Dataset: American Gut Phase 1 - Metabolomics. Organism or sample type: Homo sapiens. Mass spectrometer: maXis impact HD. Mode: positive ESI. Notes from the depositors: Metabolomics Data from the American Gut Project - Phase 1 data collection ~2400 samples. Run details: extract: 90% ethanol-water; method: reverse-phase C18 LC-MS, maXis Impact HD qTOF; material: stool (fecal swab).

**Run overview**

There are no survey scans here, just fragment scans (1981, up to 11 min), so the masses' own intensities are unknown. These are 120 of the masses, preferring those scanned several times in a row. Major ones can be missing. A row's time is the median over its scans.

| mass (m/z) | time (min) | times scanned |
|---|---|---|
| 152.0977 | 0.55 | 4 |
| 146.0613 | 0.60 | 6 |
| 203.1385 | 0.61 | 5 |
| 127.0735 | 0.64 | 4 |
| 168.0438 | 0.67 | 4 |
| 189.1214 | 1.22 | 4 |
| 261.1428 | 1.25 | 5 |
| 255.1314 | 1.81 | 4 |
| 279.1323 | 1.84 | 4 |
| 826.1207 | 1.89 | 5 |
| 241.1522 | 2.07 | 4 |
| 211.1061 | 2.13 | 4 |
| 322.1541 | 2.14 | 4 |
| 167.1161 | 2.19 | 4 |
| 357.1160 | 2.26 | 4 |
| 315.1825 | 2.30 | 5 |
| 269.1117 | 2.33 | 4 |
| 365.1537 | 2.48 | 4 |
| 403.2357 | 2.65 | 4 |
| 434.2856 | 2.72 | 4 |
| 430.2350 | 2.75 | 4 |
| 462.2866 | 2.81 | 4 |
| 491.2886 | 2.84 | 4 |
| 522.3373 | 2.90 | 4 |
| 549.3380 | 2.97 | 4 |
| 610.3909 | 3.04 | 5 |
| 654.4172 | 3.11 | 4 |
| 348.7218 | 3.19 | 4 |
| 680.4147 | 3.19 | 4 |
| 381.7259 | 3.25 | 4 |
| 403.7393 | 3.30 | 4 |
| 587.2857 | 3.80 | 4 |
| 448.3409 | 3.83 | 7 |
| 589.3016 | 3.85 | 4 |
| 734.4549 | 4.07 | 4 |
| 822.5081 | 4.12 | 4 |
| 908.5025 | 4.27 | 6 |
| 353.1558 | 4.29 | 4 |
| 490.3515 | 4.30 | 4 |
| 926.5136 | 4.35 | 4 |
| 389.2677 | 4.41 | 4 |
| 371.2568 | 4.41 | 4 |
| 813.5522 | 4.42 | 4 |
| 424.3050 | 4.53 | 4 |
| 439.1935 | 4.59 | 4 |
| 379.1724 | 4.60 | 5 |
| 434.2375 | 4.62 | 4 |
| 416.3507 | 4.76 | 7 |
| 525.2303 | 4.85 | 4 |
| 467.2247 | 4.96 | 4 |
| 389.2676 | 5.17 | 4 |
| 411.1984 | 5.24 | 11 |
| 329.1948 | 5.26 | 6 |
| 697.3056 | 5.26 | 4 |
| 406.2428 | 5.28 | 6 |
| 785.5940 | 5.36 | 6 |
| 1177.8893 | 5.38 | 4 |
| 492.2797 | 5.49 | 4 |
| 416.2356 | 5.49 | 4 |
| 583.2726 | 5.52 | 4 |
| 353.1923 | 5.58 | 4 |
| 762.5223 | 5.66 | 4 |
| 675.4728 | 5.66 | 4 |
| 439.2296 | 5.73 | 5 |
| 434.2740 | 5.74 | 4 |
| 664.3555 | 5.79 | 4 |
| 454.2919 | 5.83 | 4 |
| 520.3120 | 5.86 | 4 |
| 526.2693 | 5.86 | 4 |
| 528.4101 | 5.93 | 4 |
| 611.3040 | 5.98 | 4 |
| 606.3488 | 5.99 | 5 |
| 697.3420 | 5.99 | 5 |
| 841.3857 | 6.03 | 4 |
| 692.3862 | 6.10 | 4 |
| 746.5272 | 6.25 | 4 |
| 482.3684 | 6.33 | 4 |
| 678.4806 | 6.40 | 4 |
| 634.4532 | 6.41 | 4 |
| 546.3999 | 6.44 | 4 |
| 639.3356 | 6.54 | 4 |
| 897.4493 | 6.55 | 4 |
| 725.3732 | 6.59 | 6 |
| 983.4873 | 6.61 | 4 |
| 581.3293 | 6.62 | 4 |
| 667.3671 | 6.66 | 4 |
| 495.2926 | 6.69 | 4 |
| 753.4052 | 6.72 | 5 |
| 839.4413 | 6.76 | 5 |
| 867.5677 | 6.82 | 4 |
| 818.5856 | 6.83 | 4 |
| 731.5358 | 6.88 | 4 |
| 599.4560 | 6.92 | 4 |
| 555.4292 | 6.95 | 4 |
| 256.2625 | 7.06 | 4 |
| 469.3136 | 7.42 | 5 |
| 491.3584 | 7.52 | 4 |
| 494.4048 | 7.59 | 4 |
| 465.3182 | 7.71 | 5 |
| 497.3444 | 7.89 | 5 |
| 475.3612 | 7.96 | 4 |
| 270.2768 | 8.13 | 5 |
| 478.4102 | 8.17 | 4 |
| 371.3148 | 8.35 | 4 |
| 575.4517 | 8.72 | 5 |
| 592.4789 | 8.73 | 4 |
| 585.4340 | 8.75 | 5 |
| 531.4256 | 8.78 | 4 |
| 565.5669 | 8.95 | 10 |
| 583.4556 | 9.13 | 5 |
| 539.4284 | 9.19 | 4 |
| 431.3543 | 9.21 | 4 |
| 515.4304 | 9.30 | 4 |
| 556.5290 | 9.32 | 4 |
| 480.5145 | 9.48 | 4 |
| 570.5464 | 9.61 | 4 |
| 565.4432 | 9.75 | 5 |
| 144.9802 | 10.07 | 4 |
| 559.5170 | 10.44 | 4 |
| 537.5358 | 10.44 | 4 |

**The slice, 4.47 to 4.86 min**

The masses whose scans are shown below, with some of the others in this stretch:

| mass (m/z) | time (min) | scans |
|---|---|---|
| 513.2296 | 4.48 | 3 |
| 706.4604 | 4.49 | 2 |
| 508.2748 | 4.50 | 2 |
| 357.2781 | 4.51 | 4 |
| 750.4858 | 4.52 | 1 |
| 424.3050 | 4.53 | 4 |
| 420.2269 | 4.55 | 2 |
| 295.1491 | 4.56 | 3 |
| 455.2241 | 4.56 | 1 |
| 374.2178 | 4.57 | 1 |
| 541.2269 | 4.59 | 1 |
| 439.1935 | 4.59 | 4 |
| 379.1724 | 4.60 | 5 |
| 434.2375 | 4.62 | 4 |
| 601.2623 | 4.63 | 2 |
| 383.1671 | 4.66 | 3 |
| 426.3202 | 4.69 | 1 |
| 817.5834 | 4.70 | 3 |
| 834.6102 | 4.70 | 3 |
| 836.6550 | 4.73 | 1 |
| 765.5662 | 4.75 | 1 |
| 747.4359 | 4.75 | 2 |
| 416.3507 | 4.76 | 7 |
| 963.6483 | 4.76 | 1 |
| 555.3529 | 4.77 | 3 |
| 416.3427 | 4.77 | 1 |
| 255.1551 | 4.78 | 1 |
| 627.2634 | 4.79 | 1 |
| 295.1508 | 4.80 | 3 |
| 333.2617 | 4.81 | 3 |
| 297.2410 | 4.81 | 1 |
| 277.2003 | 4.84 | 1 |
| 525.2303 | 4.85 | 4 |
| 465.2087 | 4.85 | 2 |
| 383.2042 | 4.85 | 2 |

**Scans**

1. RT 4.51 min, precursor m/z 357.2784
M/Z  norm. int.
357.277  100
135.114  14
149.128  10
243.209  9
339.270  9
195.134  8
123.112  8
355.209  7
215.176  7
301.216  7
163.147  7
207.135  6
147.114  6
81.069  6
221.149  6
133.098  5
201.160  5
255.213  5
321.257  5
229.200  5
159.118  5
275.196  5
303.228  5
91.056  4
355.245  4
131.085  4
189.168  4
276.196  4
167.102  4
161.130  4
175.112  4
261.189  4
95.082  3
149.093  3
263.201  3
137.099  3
Ion formula C24H37O2+; adduct and structure open.
Peak formulas, by exact mass: 81.069: C6H9+; 131.085: C10H11+; 133.098: C10H13+; 135.114: C10H15+; 147.114: C11H15+; 149.093: C10H13O+; 161.130: C12H17+; 163.147: C12H19+; 175.112: C12H15O+; 195.134: C12H19O2+; 201.160: C15H21+; 207.135: C13H19O2+; 215.176: C16H23+; 221.149: C14H21O2+; 243.209: C18H27+; 275.196: C18H27O2+ loss of C6H10; 301.216: C20H29O2+ loss of C4H8; 303.228: C20H31O2+ loss of C4H6; 321.257: C24H33+ loss of 2 H2O; 357.277: precursor

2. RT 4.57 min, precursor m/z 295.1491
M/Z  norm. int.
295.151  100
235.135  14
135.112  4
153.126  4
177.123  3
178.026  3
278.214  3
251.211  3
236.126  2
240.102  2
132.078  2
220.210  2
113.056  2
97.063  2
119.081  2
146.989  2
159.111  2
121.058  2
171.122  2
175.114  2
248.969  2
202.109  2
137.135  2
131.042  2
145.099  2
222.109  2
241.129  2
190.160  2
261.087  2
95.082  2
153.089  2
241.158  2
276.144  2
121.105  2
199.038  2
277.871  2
Tentative composition C14H24NaO5+. This scan alone may not settle the call.

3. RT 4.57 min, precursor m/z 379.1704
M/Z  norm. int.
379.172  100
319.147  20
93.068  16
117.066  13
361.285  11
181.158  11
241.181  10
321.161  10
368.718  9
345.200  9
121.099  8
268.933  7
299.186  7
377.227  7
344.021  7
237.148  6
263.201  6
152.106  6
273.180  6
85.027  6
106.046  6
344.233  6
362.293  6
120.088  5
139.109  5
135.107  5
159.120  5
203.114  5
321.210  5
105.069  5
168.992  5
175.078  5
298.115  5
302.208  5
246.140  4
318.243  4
Ion formula C18H28NaO7+; adduct and structure open. This scan alone may not settle the call.

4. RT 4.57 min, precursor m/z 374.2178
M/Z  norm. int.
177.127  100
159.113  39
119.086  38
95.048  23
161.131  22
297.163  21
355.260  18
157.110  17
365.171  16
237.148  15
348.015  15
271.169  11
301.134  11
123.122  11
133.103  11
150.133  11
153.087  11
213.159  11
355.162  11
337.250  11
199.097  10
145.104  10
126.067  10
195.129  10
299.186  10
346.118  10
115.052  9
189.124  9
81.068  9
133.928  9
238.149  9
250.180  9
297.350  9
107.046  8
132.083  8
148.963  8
Ion formula C18H32NO7+; adduct and structure open. This scan alone may not settle the call.
Peak formulas, by exact mass: 81.068: C6H9+; 95.048: C6H7O+; 115.052: C9H7+; 119.086: C9H11+; 159.113: C12H15+; 161.131: C12H17+; 177.127: C12H17O+; 189.124: C13H17O+; 213.159: C16H21+; 237.148: C14H21O3+; 250.180: C15H24NO2+; 297.163: C16H25O5+ loss of C2H7NO2

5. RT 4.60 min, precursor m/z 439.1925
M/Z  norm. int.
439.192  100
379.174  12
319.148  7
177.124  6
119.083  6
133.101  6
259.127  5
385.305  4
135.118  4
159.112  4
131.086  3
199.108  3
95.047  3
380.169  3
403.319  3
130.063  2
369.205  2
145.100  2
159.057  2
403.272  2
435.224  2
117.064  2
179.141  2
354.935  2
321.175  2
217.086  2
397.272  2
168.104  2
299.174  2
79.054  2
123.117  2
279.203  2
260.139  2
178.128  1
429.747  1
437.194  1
Tentative composition C20H32NaO9+. This scan alone may not settle the call.
Peak formulas, by exact mass: 79.054: C6H7+; 123.117: C9H15+; 131.086: C10H11+; 133.101: C10H13+; 145.100: C11H13+; 217.086: C13H13O3+; 259.127: C14H20NaO3+; 379.174: C20H27O7+; 439.192: precursor

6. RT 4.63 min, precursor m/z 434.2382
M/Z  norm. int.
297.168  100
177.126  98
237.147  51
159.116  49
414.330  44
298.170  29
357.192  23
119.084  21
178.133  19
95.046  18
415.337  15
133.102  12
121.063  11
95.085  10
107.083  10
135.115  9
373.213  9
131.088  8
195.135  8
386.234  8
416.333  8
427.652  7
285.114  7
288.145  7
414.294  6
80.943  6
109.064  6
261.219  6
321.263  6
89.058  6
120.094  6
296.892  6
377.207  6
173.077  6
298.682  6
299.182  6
Ion formula C20H36NO9+; adduct and structure open. Likely class: Carboxylic acids and derivatives.
Peak formulas, by exact mass: 89.058: C4H9O2+; 95.085: C7H11+; 107.083: C8H11+; 109.064: C7H9O+; 119.084: C9H11+; 121.063: C8H9O+; 135.115: C10H15+; 159.116: C12H15+; 173.077: C8H13O4+; 177.126: C12H17O+; 195.135: C12H19O2+; 237.147: C14H21O3+; 261.219: C18H29O+; 285.114: C10H21O9+; 297.168: C16H25O5+; 299.182: C16H27O5+

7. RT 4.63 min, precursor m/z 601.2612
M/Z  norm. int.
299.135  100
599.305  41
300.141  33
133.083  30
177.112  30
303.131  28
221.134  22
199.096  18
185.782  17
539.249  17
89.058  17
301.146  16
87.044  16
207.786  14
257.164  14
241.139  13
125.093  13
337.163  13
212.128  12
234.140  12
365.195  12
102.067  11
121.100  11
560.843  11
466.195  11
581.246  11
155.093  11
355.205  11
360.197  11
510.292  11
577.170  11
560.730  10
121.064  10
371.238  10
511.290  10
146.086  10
Tentative composition C33H37N4O7+. This scan alone may not settle the call.
Peak formulas, by exact mass: 87.044: C4H7O2+; 121.064: C8H9O+; 121.100: C9H13+; 212.128: C11H18NO3+; 234.140: C9H20N3O4+; 257.164: C16H21N2O+

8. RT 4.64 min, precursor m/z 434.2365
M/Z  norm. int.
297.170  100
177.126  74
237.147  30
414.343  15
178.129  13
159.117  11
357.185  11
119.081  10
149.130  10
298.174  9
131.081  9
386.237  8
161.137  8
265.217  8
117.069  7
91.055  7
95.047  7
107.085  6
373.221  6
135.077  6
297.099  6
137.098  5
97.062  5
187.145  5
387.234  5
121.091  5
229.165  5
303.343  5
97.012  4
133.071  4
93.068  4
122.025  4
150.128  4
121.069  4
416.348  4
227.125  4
Tentative composition C20H36NO9+. This scan alone may not settle the call.
Peak formulas, by exact mass: 91.055: C7H7+; 93.068: C7H9+; 95.047: C6H7O+; 97.062: C6H9O+; 107.085: C8H11+; 117.069: C9H9+; 149.130: C11H17+; 159.117: C12H15+; 177.126: C12H17O+; 187.145: C14H19+; 227.125: C12H19O4+; 237.147: C14H21O3+; 357.185: C18H29O7+ loss of C2H7NO2; 373.221: C19H33O7+ loss of CH3NO2

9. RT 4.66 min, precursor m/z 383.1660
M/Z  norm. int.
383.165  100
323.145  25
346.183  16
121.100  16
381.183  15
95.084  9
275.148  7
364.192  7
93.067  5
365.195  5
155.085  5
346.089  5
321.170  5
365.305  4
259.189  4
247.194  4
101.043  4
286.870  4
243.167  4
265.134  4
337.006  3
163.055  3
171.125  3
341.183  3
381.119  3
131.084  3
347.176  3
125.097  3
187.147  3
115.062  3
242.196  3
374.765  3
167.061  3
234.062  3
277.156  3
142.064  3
Tentative composition C17H28NaO8+. This scan alone may not settle the call.

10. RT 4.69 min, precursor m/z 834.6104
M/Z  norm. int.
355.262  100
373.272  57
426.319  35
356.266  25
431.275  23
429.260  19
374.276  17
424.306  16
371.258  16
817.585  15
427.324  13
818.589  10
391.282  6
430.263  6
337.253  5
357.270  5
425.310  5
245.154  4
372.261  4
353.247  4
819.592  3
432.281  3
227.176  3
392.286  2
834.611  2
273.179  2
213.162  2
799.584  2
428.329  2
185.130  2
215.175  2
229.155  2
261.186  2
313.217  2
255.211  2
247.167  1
Ion formula C48H84NO10+; adduct and structure open. Likely class: Steroids and steroid derivatives.
Peak formulas, by exact mass: 245.154: C16H21O2+; 355.262: C24H35O2+; 373.272: C24H37O3+; 391.282: C24H39O4+; 424.306: C24H42NO5+; 426.319: C24H44NO5+; 431.275: C26H39O5+; 834.611: precursor

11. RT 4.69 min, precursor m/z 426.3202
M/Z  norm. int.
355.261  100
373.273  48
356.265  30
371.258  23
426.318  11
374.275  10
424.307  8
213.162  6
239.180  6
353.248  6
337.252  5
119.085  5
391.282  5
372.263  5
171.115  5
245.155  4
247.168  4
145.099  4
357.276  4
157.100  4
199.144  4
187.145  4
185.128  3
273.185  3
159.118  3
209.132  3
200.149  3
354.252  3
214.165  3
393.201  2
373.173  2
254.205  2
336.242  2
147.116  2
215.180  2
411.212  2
cholic acid, CC(CCC(=O)O)C1CCC2C3C(O)CC4CC(O)CCC4(C)C3CC(O)C12C or a close isomer (C24H40O5, [M+NH4]+). Likely class: Steroids and steroid derivatives.
Peak formulas, by exact mass: 119.085: C9H11+; 171.115: C13H15+; 213.162: C16H21+; 337.252: C24H33O+; 355.261: C24H35O2+; 373.273: C24H37O3+ loss of 2 H2O + NH3; 391.282: C24H39O4+ loss of H2O + NH3; 426.318: precursor
Chance of each structure for C24H40O5 [M+NH4]+: 43% cholic acid, CC(CCC(=O)O)C1CCC2C3C(O)CC4CC(O)CCC4(C)C3CC(O)C12C; 10% Muricholic acid, CC(CCC(=O)O)C1CCC2C3C(O)C(O)C4CC(O)CCC4(C)C3CCC12C; 7% CC(CCC(=O)O)C1C(O)CC2C3C(O)CC4CCCCC4(C)C3CC(O)C21C; 5% CC(CCC(=O)O)C1CC(O)C2C3CCC4CC(O)CCC4(C)C3C(O)CC12C; 4% 1,3,12-Trihydroxycholan-24-oic acid, CC(CCC(=O)O)C1CCC2C3CCC4CC(O)CC(O)C4(C)C3CC(O)C12C; 31% something else

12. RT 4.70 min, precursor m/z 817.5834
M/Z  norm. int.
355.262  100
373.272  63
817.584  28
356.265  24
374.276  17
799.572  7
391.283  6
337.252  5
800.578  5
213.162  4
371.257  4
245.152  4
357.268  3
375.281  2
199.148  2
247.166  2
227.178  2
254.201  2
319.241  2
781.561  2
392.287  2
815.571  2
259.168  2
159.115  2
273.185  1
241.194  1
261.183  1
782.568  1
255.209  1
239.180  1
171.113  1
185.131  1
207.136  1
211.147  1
Appears at about the same time as scan 11, and the two masses fit one molecule, C24H40O5, as [M+NH4]+ there and [2M+H]+ here. So this ion is probably C48H81O10+.
Peak formulas, by exact mass: 355.262: C24H35O2+; 373.272: C24H37O3+; 391.283: C24H39O4+; 799.572: C48H79O9+ loss of H2O; 817.584: precursor

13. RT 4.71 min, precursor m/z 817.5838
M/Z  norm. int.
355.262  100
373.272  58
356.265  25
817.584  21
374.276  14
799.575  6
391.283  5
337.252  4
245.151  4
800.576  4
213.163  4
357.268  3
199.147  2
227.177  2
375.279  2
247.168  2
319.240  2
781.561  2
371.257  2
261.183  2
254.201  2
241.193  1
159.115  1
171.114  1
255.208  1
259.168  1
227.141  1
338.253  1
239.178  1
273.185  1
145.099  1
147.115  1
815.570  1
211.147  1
Comes out with scan 11, and the two masses fit one molecule, C24H40O5, as [M+NH4]+ there and [2M+H]+ here. That would make the ion C48H81O10+.
Peak formulas, by exact mass: 245.151: C16H21O2+; 355.262: C24H35O2+; 373.272: C24H37O3+; 391.283: C24H39O4+; 817.584: precursor

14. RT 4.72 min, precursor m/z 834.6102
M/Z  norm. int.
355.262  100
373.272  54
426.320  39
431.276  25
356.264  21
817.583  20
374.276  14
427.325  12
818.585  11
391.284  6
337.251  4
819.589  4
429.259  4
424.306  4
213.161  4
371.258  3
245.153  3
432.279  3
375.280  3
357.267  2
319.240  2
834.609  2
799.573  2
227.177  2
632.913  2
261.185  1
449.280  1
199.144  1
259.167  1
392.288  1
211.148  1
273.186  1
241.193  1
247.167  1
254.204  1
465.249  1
Appears at about the same time as scan 11, and the two masses fit one molecule, C24H40O5, as [M+NH4]+ there and [2M+NH4]+ here. That would make the ion C48H84NO10+.
Peak formulas, by exact mass: 355.262: C24H35O2+; 373.272: C24H37O3+; 426.320: C24H44NO5+; 431.276: C26H39O5+; 817.583: C48H81O10+ loss of NH3; 834.609: precursor

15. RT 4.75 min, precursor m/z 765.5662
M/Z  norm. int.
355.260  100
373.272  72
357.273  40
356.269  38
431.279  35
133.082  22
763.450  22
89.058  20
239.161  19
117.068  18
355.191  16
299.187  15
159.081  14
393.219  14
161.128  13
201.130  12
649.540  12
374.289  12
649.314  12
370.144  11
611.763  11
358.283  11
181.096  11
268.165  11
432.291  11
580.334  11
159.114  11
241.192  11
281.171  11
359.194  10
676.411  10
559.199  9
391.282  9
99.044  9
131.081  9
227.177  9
Tentative composition C48H77O7+.
Peak formulas, by exact mass: 99.044: C5H7O2+; 117.068: C9H9+; 159.114: C12H15+; 227.177: C17H23+; 239.161: C14H23O3+; 241.192: C18H25+; 281.171: C16H25O4+; 355.260: C24H35O2+; 357.273: C24H37O2+; 359.194: C25H27O2+; 373.272: C24H37O3+; 391.282: C24H39O4+; 431.279: C26H39O5+; 649.540: C40H73O6+

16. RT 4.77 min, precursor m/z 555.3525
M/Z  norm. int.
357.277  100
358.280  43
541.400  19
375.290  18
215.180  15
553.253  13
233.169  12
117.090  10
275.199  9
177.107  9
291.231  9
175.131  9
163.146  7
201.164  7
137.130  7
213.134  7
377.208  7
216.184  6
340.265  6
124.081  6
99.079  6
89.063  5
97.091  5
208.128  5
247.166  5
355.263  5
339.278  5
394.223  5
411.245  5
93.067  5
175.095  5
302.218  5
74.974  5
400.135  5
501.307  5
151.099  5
Tentative composition C30H51O9+.
Peak formulas, by exact mass: 99.079: C6H11O+; 117.090: C6H13O2+; 137.130: C10H17+; 163.146: C12H19+; 175.095: C8H15O4+; 175.131: C9H19O3+; 201.164: C15H21+; 247.166: C16H23O2+; 275.199: C18H27O2+; 291.231: C19H31O2+; 357.277: C24H37O2+; 375.290: C24H39O3+
Chance of each structure for C30H50O9 [M+H]+: 39% CC(CCC(=O)O)C1CCC2C3CCC4CC(OC5OC(CO)C(O)C(O)C5O)CCC4(C)C3CC(O)C12C; 9% chenodeoxycholic acid-3-O-glucoside, CC(CCC(=O)O)C1CCC2C3C(O)CC4CC(OC5OC(CO)C(O)C(O)C5O)CCC4(C)C3CCC12C; 52% something else

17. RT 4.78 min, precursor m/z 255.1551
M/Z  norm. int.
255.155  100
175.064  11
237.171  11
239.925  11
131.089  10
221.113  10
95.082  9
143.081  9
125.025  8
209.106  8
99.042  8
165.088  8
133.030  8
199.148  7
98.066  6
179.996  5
Tentative composition C12H24NaO4+. This scan alone may not settle the call.

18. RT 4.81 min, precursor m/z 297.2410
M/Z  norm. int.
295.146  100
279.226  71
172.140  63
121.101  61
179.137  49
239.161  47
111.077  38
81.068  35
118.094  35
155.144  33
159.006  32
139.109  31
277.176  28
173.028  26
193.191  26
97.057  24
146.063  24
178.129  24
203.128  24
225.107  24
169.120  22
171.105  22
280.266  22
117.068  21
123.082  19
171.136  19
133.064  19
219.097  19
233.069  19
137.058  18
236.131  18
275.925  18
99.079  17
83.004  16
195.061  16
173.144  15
Ion formula C18H33O3+; adduct and structure open. This scan alone may not settle the call. Some main peaks are unassigned, so the spectrum may be mixed.

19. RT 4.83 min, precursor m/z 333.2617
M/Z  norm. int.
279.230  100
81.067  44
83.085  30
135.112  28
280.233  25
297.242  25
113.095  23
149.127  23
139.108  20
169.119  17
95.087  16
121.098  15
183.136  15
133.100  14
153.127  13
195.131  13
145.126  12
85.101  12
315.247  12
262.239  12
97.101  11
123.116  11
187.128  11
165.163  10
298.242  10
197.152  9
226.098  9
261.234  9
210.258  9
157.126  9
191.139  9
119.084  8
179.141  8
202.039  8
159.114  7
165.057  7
Tentative composition C18H37O5+. This scan alone may not settle the call.
Peak formulas, by exact mass: 81.067: C6H9+; 83.085: C6H11+; 85.101: C6H13+; 97.101: C7H13+; 113.095: C7H13O+; 119.084: C9H11+; 123.116: C9H15+; 133.100: C10H13+; 153.127: C10H17O+; 159.114: C12H15+; 165.163: C12H21+; 169.119: C10H17O2+; 179.141: C12H19O+; 183.136: C11H19O2+; 279.230: C18H31O2+ loss of 3 H2O; 297.242: C18H33O3+ loss of 2 H2O; 315.247: C18H35O4+ loss of H2O
Chance of each structure for C18H36O5 [M+H]+: 11% Isophloionolic acid, O=C(O)CCCCCCCC(O)C(O)CCCCCCCCO; 5% 9,10,12-trihydroxyoctadecanoic acid, CCCCCCC(O)CC(O)C(O)CCCCCCCC(=O)O; 4% 9,10,13-trihydroxystearic acid, CCCCCC(O)CCC(O)C(O)CCCCCCCC(=O)O; 80% something else

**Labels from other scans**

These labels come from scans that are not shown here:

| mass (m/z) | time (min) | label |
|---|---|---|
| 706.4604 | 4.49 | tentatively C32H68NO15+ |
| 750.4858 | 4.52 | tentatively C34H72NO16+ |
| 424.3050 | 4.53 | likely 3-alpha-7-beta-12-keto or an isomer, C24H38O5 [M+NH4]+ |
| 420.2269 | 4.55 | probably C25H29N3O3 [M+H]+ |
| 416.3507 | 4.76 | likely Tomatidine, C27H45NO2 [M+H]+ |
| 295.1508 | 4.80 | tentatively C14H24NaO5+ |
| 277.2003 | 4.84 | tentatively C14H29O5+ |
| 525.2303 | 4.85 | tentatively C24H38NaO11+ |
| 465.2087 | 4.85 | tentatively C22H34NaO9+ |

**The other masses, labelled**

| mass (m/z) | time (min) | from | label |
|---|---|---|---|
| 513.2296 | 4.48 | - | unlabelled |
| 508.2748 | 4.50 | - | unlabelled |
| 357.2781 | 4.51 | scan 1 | C24H37O2+ |
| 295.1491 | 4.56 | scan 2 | tentatively C14H24NaO5+ |
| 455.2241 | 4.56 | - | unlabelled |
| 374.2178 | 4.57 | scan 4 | probably C18H32NO7+ |
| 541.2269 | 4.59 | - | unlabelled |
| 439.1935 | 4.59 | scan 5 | tentatively C20H32NaO9+ |
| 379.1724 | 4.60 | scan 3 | probably C18H28NaO7+ |
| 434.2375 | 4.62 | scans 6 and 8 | C20H36NO9+ |
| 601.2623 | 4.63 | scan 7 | tentatively C33H37N4O7+ |
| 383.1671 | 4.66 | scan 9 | tentatively C17H28NaO8+ |
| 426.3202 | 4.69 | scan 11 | cholic acid or an isomer, C24H40O5 [M+NH4]+ |
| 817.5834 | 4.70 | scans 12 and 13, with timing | probably [2M+H]+ of the molecule that gives 426.3202 (cholic acid or an isomer) |
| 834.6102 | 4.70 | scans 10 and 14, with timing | probably [2M+NH4]+ of the molecule that gives 426.3202 (cholic acid or an isomer) |
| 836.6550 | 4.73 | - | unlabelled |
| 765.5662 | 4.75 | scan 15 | tentatively C48H77O7+ |
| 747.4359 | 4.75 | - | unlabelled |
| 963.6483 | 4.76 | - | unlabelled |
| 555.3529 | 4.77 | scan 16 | tentatively C30H51O9+ |
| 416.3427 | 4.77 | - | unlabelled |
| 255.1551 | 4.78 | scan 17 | tentatively C12H24NaO4+ |
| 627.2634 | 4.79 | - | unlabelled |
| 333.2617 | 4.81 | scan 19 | tentatively C18H37O5+ |
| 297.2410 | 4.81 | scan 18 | probably C18H33O3+ (the spectrum may be mixed) |
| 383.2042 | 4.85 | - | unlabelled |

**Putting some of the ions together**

- At 4.69 min, 3 masses probably come from one molecule, cholic acid or an isomer (C24H40O5): 426.3202 [M+NH4]+, 817.5834 [2M+H]+ and 834.6102 [2M+NH4]+.